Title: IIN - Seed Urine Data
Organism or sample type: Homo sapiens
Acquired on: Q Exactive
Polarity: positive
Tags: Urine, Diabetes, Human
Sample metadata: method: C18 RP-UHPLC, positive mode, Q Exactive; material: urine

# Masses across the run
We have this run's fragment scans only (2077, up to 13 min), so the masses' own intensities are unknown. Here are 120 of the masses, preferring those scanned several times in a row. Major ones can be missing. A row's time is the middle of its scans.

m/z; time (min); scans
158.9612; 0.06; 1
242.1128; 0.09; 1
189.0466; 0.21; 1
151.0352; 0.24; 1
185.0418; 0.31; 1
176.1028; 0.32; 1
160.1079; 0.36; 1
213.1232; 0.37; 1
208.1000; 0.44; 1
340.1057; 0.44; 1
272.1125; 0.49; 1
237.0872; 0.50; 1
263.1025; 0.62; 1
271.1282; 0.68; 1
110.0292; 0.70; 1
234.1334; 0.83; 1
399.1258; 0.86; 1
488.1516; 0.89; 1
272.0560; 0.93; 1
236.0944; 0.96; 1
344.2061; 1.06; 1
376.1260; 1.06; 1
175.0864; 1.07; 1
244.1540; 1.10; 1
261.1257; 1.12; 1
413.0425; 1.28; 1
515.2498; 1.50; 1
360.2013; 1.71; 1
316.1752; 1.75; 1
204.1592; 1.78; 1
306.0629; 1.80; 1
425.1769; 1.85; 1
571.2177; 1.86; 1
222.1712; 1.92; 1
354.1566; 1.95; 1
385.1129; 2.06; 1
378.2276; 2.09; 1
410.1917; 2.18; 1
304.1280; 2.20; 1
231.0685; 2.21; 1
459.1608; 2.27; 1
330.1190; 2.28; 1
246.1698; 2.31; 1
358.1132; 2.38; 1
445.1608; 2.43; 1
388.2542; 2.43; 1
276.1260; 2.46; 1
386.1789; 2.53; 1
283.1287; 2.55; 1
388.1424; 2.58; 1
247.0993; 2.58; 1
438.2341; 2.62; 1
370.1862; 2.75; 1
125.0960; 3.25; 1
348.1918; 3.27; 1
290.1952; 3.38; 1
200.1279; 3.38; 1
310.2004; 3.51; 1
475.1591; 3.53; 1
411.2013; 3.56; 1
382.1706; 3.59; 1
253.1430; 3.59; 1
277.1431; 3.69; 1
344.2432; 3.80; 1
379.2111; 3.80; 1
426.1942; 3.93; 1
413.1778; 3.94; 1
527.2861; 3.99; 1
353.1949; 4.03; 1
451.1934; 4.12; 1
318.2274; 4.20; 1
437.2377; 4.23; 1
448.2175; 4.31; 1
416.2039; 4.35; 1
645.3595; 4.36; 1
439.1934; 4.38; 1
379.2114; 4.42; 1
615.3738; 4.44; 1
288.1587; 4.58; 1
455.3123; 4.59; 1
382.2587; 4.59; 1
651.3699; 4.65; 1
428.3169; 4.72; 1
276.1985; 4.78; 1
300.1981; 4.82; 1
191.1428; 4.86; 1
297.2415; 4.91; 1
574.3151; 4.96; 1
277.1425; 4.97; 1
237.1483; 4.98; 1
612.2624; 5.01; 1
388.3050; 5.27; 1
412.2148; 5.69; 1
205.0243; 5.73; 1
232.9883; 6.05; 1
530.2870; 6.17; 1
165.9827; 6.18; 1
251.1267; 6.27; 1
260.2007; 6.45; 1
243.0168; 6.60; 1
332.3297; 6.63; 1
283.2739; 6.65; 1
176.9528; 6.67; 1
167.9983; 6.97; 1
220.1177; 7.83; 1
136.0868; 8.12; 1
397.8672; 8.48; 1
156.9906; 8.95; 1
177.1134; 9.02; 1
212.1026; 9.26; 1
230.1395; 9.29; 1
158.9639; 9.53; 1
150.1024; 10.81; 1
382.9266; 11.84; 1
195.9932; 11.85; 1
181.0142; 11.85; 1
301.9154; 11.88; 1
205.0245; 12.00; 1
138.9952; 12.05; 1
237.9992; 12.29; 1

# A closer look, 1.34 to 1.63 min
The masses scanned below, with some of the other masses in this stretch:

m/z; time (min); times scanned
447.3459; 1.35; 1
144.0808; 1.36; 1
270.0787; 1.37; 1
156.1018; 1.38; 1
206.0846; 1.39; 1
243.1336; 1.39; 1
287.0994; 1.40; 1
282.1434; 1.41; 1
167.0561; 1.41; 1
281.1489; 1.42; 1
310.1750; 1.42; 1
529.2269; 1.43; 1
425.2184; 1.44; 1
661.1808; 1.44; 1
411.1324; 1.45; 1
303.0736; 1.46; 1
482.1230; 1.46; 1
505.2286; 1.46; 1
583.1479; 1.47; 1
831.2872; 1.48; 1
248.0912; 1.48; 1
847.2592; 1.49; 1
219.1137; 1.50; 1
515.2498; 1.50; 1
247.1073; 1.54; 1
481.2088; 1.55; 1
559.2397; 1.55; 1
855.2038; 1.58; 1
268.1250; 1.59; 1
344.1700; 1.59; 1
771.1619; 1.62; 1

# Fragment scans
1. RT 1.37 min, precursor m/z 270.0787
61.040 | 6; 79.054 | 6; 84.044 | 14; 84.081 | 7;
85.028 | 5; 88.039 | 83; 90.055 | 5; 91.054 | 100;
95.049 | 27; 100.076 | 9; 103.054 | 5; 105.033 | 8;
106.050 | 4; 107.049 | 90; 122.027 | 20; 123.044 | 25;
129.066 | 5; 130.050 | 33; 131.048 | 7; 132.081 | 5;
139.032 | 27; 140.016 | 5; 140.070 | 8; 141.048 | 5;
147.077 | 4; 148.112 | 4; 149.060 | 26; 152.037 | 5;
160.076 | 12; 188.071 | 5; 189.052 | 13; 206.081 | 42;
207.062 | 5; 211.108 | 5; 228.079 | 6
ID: C12H16NO4S+; most likely C12H15NO4S as [M+H]+. No structure assigned. A better scan would help confirm this. Estimated probability 0.82.
Assigned peaks: 79.054 C6H7+ | 84.044 C4H6NO+ | 84.081 C5H10N+ | 85.028 C4H5O2+ | 88.039 C3H6NO2+ | 90.055 C3H8NO2+ | 91.054 C7H7+ | 95.049 C6H7O+ | 100.076 C5H10NO+ | 103.054 C8H7+ | 105.033 C7H5O+ | 106.050 C3H8NO3+ | 107.049 C7H7O+ | 122.027 C3H8NO2S+ | 123.044 C7H7O2+ | 130.050 C5H8NO3+ | 132.081 C9H10N+ | 140.016 C6H6NOS+ | 140.070 C7H10NO2+ | 148.112 C10H14N+ | 149.060 C9H9O2+ | 152.037 C4H10NO3S+ | 160.076 C10H10NO+ | 188.071 C11H10NO2+ | 206.081 C11H12NO3+ loss of CH4OS
Ranked candidates for C12H15NO4S [M+H]+: NC(CSC(CC(=O)O)c1ccccc1)C(=O)O (in silico): 0.17 | something else: 0.83

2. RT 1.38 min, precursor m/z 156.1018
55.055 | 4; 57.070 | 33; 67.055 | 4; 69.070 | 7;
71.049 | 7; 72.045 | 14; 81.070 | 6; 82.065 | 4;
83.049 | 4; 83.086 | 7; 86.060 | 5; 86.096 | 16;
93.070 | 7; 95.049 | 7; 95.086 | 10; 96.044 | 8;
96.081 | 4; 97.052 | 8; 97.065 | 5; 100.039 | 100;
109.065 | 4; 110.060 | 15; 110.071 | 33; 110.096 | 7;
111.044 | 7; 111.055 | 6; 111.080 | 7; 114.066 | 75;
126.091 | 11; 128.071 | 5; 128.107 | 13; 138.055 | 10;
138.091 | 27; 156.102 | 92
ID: Composition C8H14NO2+; not identified further. Estimated probability 0.98.
Assigned peaks: 55.055 C4H7+ | 57.070 C4H9+ loss of C4H5NO2 | 67.055 C5H7+ loss of C3H7NO2 | 69.070 C5H9+ loss of C3H5NO2 | 71.049 C4H7O+ loss of C4H7NO | 72.045 C3H6NO+ loss of C5H8O | 81.070 C6H9+ loss of C2H5NO2 | 82.065 C5H8N+ loss of C3H6O2 | 83.049 C5H7O+ loss of C3H7NO | 83.086 C6H11+ loss of C2H3NO2 | 86.060 C4H8NO+ loss of C4H6O | 86.096 C5H12N+ loss of C3H2O2 | 93.070 C7H9+ loss of CH5NO2 | 95.049 C6H7O+ loss of C2H7NO | 95.086 C7H11+ loss of CH3NO2 | 96.044 C5H6NO+ loss of C3H8O | 96.081 C6H10N+ loss of C2H4O2 | 97.065 C6H9O+ loss of C2H5NO | 100.039 C4H6NO2+ loss of C4H8 | 109.065 C7H9O+ loss of CH5NO | 110.060 C6H8NO+ loss of C2H6O | 110.096 C7H12N+ loss of CH2O2 | 111.044 C6H7O2+ loss of C2H7N | 111.080 C7H11O+ loss of CH3NO | 126.091 C7H12NO+ loss of CH2O | 128.071 C6H10NO2+ loss of C2H4 | 128.107 C7H14NO+ loss of CO | 138.091 C8H12NO+ loss of H2O | 156.102 C8H14NO2+ precursor

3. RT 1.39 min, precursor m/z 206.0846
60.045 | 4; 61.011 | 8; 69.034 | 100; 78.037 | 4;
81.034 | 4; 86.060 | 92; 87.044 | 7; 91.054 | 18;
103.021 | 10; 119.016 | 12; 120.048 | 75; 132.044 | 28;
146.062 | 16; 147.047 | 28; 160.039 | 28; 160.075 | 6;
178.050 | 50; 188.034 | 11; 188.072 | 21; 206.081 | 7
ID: C8H16NO3S+; most likely C8H15NO3S as [M+H]+. No structure assigned. Estimated probability 0.79.
Assigned peaks: 60.045 C2H6NO+ | 61.011 C2H5S+ | 69.034 C4H5O+ | 78.037 C2H8NS+ | 81.034 C5H5O+ | 86.060 C4H8NO+ | 87.044 C4H7O2+ | 91.054 C7H7+ | 103.021 C4H7OS+ | 119.016 C4H7O2S+ loss of C4H9NO | 120.048 C4H10NOS+ loss of C4H6O2 | 146.062 C6H12NOS+ loss of C2H4O2 | 147.047 C6H11O2S+ loss of C2H5NO

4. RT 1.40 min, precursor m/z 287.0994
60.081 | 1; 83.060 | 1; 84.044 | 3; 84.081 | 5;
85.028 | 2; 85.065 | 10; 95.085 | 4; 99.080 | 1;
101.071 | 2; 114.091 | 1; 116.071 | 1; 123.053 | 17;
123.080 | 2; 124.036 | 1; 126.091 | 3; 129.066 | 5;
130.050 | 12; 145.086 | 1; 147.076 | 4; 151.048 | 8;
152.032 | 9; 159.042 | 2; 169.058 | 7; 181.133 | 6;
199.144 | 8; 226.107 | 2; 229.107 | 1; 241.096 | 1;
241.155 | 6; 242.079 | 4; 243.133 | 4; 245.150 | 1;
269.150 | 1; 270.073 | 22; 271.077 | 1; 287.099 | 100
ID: [M+Na]+ of C13H16N2O4; best candidate, uncertain: Phenylacetylglutamine, NC(=O)CCC(NC(=O)Cc1ccccc1)C(=O)O. Estimated probability 0.63.
Assigned peaks: 60.081 C3H10N+ | 83.060 C4H7N2+ | 84.044 C4H6NO+ | 84.081 C5H10N+ | 85.028 C4H5O2+ | 85.065 C5H9O+ | 95.085 C7H11+ | 99.080 C6H11O+ | 101.071 C4H9N2O+ | 114.091 C6H12NO+ | 116.071 C5H10NO2+ | 123.053 C4H8N2NaO+ | 123.080 C8H11O+ | 124.036 C4H7NNaO2+ | 126.091 C7H12NO+ | 129.066 C5H9N2O2+ | 130.050 C5H8NO3+ | 145.086 C7H13O3+ | 147.076 C5H11N2O3+ | 151.048 C5H8N2NaO2+ | 152.032 C5H7NNaO3+ | 159.042 C8H8NaO2+ | 169.058 C5H10N2NaO3+ | 241.096 C12H14N2NaO2+ loss of CH2O2 | 242.079 C12H13NNaO3+ loss of CH3NO | 270.073 C13H13NNaO4+ loss of NH3 | 287.099 C13H16N2NaO4+ precursor
Ranked candidates for C13H16N2O4 [M+Na]+: Phenylacetylglutamine, NC(=O)CCC(NC(=O)Cc1ccccc1)C(=O)O: 0.63 | something else: 0.37

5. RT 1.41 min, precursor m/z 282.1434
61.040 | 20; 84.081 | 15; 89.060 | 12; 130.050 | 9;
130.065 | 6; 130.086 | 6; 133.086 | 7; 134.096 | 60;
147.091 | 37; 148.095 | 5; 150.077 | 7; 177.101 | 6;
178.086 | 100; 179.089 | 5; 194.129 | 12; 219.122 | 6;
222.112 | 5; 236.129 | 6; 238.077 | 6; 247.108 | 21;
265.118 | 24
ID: Elutes with scan 4, and together they fit one molecule, C13H16N2O4, as [M+Na]+ there and [M+NH4]+ here. That would make the ion C13H20N3O4+.
Assigned peaks: 84.081 C5H10N+ | 89.060 C4H9O2+ | 130.050 C5H8NO3+ | 130.065 C9H8N+ | 130.086 C6H12NO2+ | 133.086 C6H13O3+ | 134.096 C9H12N+ | 147.091 C9H11N2+ | 177.101 C10H13N2O+ | 178.086 C10H12NO2+ | 194.129 C10H16N3O+ loss of C3H4O3 | 222.112 C12H16NO3+ loss of CH4N2O | 247.108 C13H15N2O3+ loss of H2O + NH3 | 265.118 C13H17N2O4+ loss of NH3

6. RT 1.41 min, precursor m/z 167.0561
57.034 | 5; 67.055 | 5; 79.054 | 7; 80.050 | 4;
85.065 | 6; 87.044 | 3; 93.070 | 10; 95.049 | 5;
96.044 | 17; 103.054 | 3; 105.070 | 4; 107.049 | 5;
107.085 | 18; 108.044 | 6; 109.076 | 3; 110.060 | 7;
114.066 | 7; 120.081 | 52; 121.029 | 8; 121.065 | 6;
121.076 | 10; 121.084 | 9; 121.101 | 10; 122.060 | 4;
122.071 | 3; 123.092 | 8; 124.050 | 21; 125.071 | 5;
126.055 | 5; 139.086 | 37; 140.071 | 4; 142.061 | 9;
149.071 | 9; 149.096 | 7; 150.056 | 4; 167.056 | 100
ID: C6H7N4O2+; most likely C6H6N4O2 as [M+H]+. No structure assigned.

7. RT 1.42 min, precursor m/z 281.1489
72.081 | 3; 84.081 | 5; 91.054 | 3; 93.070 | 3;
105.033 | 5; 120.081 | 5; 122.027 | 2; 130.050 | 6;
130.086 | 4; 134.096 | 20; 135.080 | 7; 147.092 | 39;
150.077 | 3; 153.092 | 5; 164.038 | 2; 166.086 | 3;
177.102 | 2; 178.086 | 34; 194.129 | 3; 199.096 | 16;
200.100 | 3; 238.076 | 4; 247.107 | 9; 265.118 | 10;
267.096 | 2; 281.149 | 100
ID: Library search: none. Formula candidates: C14H21N2O4+, score 0.50. Low-mass fragments fit 153.092 C9H13O2+, 147.092 C9H11N2+, 134.096 C9H12N+, 130.050 C5H8NO3+, 120.081 C8H10N+, 93.070 C7H9+, 91.054 C7H7+, 84.081 C5H10N+, 72.081 C4H10N+.

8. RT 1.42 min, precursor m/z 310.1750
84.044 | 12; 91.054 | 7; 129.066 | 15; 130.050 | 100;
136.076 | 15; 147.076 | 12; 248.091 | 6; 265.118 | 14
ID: Best ion formula, uncertain: C15H24N3O4+. Estimated probability 0.89. Likely class: Carboxylic acids and derivatives.
Assigned peaks: 84.044 C4H6NO+ | 91.054 C7H7+ | 129.066 C5H9N2O2+ | 130.050 C5H8NO3+ | 136.076 C8H10NO+ | 147.076 C5H11N2O3+ | 265.118 C13H17N2O4+ loss of C2H7N

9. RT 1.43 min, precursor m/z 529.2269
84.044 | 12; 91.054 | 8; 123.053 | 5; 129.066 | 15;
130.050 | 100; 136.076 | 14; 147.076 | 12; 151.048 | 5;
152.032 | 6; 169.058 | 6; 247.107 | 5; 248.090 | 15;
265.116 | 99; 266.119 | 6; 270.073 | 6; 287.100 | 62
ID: Elutes with scan 4, and together they fit one molecule, C13H16N2O4, as [M+Na]+ there and [2M+H]+ here. That would make the ion C26H33N4O8+.
Assigned peaks: 84.044 C4H6NO+ | 91.054 C7H7+ | 129.066 C5H9N2O2+ | 130.050 C5H8NO3+ | 136.076 C8H10NO+ | 147.076 C5H11N2O3+ | 247.107 C13H15N2O3+ | 248.090 C11H12N4O3+• | 287.100 C10H15N4O6+

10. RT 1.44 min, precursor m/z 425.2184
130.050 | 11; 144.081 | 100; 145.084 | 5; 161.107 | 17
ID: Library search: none. Formula candidates: C23H29N4O4+, score 0.56. If right, neutral C23H28N4O4, [M+H]+. Under C23H29N4O4+: peaks explained: 161.107 C10H13N2+, 144.081 C10H10N+, 130.050 C5H8NO3+.

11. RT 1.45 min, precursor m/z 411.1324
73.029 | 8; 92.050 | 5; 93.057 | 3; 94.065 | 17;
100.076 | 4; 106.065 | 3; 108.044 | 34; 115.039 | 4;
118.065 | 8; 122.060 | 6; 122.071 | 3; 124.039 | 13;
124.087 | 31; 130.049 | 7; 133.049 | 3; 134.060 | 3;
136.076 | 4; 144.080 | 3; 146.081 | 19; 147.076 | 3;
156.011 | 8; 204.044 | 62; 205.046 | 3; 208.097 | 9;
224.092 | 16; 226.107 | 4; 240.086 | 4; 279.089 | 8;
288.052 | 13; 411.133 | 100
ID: C17H23N4O6S+; most likely C17H22N4O6S as [M+H]+. No structure assigned. Estimated probability 0.95. Likely class: Benzene and substituted derivatives.
Assigned peaks: 73.029 C3H5O2+ | 92.050 C6H6N+ | 94.065 C6H8N+ | 100.076 C5H10NO+ | 106.065 C7H8N+ | 108.044 C6H6NO+ | 115.039 C5H7O3+ | 118.065 C8H8N+ | 122.060 C7H8NO+ | 122.071 C6H8N3+ | 124.039 C6H6NO2+ | 124.087 C6H10N3+ | 130.049 C5H8NO3+ | 133.049 C5H9O4+ | 134.060 C8H8NO+ | 136.076 C8H10NO+ | 144.080 C10H10N+ | 146.081 C6H12NO3+ | 147.076 C5H11N2O3+ | 156.011 C6H6NO2S+ | 208.097 C11H14NO3+ | 224.092 C11H14NO4+ | 226.107 C11H16NO4+ | 240.086 C11H14NO5+ | 411.133 C17H23N4O6S+ precursor
Ranked candidates for C17H22N4O6S [M+H]+: Cc1cc(C)nc(NS(=O)(=O)c2ccc(NC3OCC(O)C(O)C3O)cc2)n1 (in silico): 0.22 | something else: 0.78

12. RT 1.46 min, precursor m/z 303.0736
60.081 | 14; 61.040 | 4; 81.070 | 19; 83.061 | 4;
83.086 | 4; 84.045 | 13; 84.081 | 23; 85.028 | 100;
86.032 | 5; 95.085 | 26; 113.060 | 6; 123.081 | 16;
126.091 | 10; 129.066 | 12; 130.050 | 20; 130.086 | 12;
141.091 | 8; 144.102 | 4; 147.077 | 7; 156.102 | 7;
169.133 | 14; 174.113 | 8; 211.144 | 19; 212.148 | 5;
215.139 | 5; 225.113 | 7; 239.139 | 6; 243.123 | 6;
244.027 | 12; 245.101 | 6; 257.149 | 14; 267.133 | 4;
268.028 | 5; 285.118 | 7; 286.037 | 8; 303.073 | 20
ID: Appears at about the same time as scan 4, and together they fit one molecule, C13H16N2O4, as [M+Na]+ there and [M+K]+ here. That would make the ion C13H16KN2O4+.
Assigned peaks: 60.081 C3H10N+ | 81.070 C6H9+ | 83.061 C4H7N2+ | 83.086 C6H11+ | 84.045 C4H6NO+ | 84.081 C5H10N+ | 85.028 C4H5O2+ | 95.085 C7H11+ | 113.060 C6H9O2+ | 123.081 C8H11O+ | 126.091 C7H12NO+ | 129.066 C5H9N2O2+ | 130.050 C5H8NO3+ | 130.086 C6H12NO2+ | 141.091 C8H13O2+ | 144.102 C7H14NO2+ | 147.077 C5H11N2O3+ | 156.102 C8H14NO2+ | 303.073 C13H16KN2O4+ precursor

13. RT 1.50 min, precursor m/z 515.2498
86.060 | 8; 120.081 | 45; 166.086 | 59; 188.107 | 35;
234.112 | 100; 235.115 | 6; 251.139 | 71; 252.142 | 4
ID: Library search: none. Formula candidates: C26H35N4O7+, score 0.13. Low-mass fragments fit 120.081 C8H10N+, 86.060 C4H8NO+. Commonly read as 120.081 (phenylalanine immonium), though other structures fit.

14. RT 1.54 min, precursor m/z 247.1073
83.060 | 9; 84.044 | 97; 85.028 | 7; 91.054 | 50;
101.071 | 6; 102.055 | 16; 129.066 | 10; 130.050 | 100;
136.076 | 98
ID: Best structure, with high confidence: Phenylacetylglutamine, NC(=O)CCC(NC(=O)Cc1ccccc1)C(=O)O (C13H16N2O4, [M+H-H2O]+). Estimated probability 0.90.
Assigned peaks: 83.060 C4H7N2+ | 84.044 C4H6NO+ | 85.028 C4H5O2+ | 91.054 C7H7+ benzyl/tropylium | 101.071 C4H9N2O+ | 102.055 C4H8NO2+ | 129.066 C5H9N2O2+ | 130.050 C5H8NO3+ from *C(CCC(N)=O)C(=O)O | 136.076 C8H10NO+ from *NC(=O)Cc1ccccc1
Ranked candidates: Phenylacetylglutamine, NC(=O)CCC(NC(=O)Cc1ccccc1)C(=O)O as [M+H-H2O]+: 0.90 | Antineoplaston A10, O=C1CCC(NC(=O)Cc2ccccc2)C(=O)N1 as [M+H]+: 0.07 | something else: 0.03

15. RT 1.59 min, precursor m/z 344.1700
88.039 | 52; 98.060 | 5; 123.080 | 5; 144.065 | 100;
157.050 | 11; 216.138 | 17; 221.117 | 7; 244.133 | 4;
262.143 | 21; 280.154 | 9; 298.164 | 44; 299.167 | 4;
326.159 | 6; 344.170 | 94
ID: Composition C16H26NO7+; not identified further. Estimated probability 1.00.
Assigned peaks: 88.039 C3H6NO2+ | 98.060 C5H8NO+ | 123.080 C8H11O+ | 144.065 C6H10NO3+ | 157.050 C7H9O4+ | 216.138 C14H18NO+ | 221.117 C13H17O3+ | 244.133 C15H18NO2+ | 262.143 C15H20NO3+ | 280.154 C15H22NO4+ loss of CH2O2 + H2O | 298.164 C15H24NO5+ loss of CH2O2 | 326.159 C16H24NO6+ loss of H2O | 344.170 C16H26NO7+ precursor

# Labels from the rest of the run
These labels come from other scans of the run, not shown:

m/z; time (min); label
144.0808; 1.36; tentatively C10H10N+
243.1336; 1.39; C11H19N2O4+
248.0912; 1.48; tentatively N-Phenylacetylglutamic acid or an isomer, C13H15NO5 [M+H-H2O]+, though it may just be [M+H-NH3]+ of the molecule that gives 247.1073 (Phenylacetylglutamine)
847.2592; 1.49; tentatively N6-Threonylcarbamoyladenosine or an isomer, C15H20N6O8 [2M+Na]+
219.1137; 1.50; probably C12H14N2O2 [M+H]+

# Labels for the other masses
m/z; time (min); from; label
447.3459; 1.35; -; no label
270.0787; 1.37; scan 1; probably C12H15NO4S [M+H]+
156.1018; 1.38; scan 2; C8H14NO2+
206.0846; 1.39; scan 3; probably C8H15NO3S [M+H]+
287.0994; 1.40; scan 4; tentatively Phenylacetylglutamine, C13H16N2O4 [M+Na]+
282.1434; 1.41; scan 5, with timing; probably [M+NH4]+ of the molecule that gives 287.0994 (tentatively Phenylacetylglutamine)
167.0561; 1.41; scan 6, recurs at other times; probably C6H6N4O2 [M+H]+ (perhaps background, or a peak's tail)
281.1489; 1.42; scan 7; no label
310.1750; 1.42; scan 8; tentatively C15H24N3O4+
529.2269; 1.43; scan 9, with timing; probably [2M+H]+ of the molecule that gives 287.0994 (tentatively Phenylacetylglutamine)
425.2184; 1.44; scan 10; no label
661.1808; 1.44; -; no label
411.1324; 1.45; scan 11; probably C17H22N4O6S [M+H]+
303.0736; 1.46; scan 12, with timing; probably [M+K]+ of the molecule that gives 287.0994 (tentatively Phenylacetylglutamine)
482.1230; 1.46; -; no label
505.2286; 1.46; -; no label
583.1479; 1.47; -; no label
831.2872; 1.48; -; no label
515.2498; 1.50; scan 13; no label
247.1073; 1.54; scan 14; Phenylacetylglutamine, C13H16N2O4 [M+H-H2O]+
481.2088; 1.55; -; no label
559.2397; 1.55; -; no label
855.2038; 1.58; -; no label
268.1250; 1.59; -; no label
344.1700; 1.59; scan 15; C16H26NO7+
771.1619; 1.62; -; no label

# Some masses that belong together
- At 1.40 min, 4 masses probably come from one molecule, tentatively Phenylacetylglutamine (C13H16N2O4): 287.0994 [M+Na]+, 282.1434 [M+NH4]+, 303.0736 [M+K]+ and 529.2269 [2M+H]+.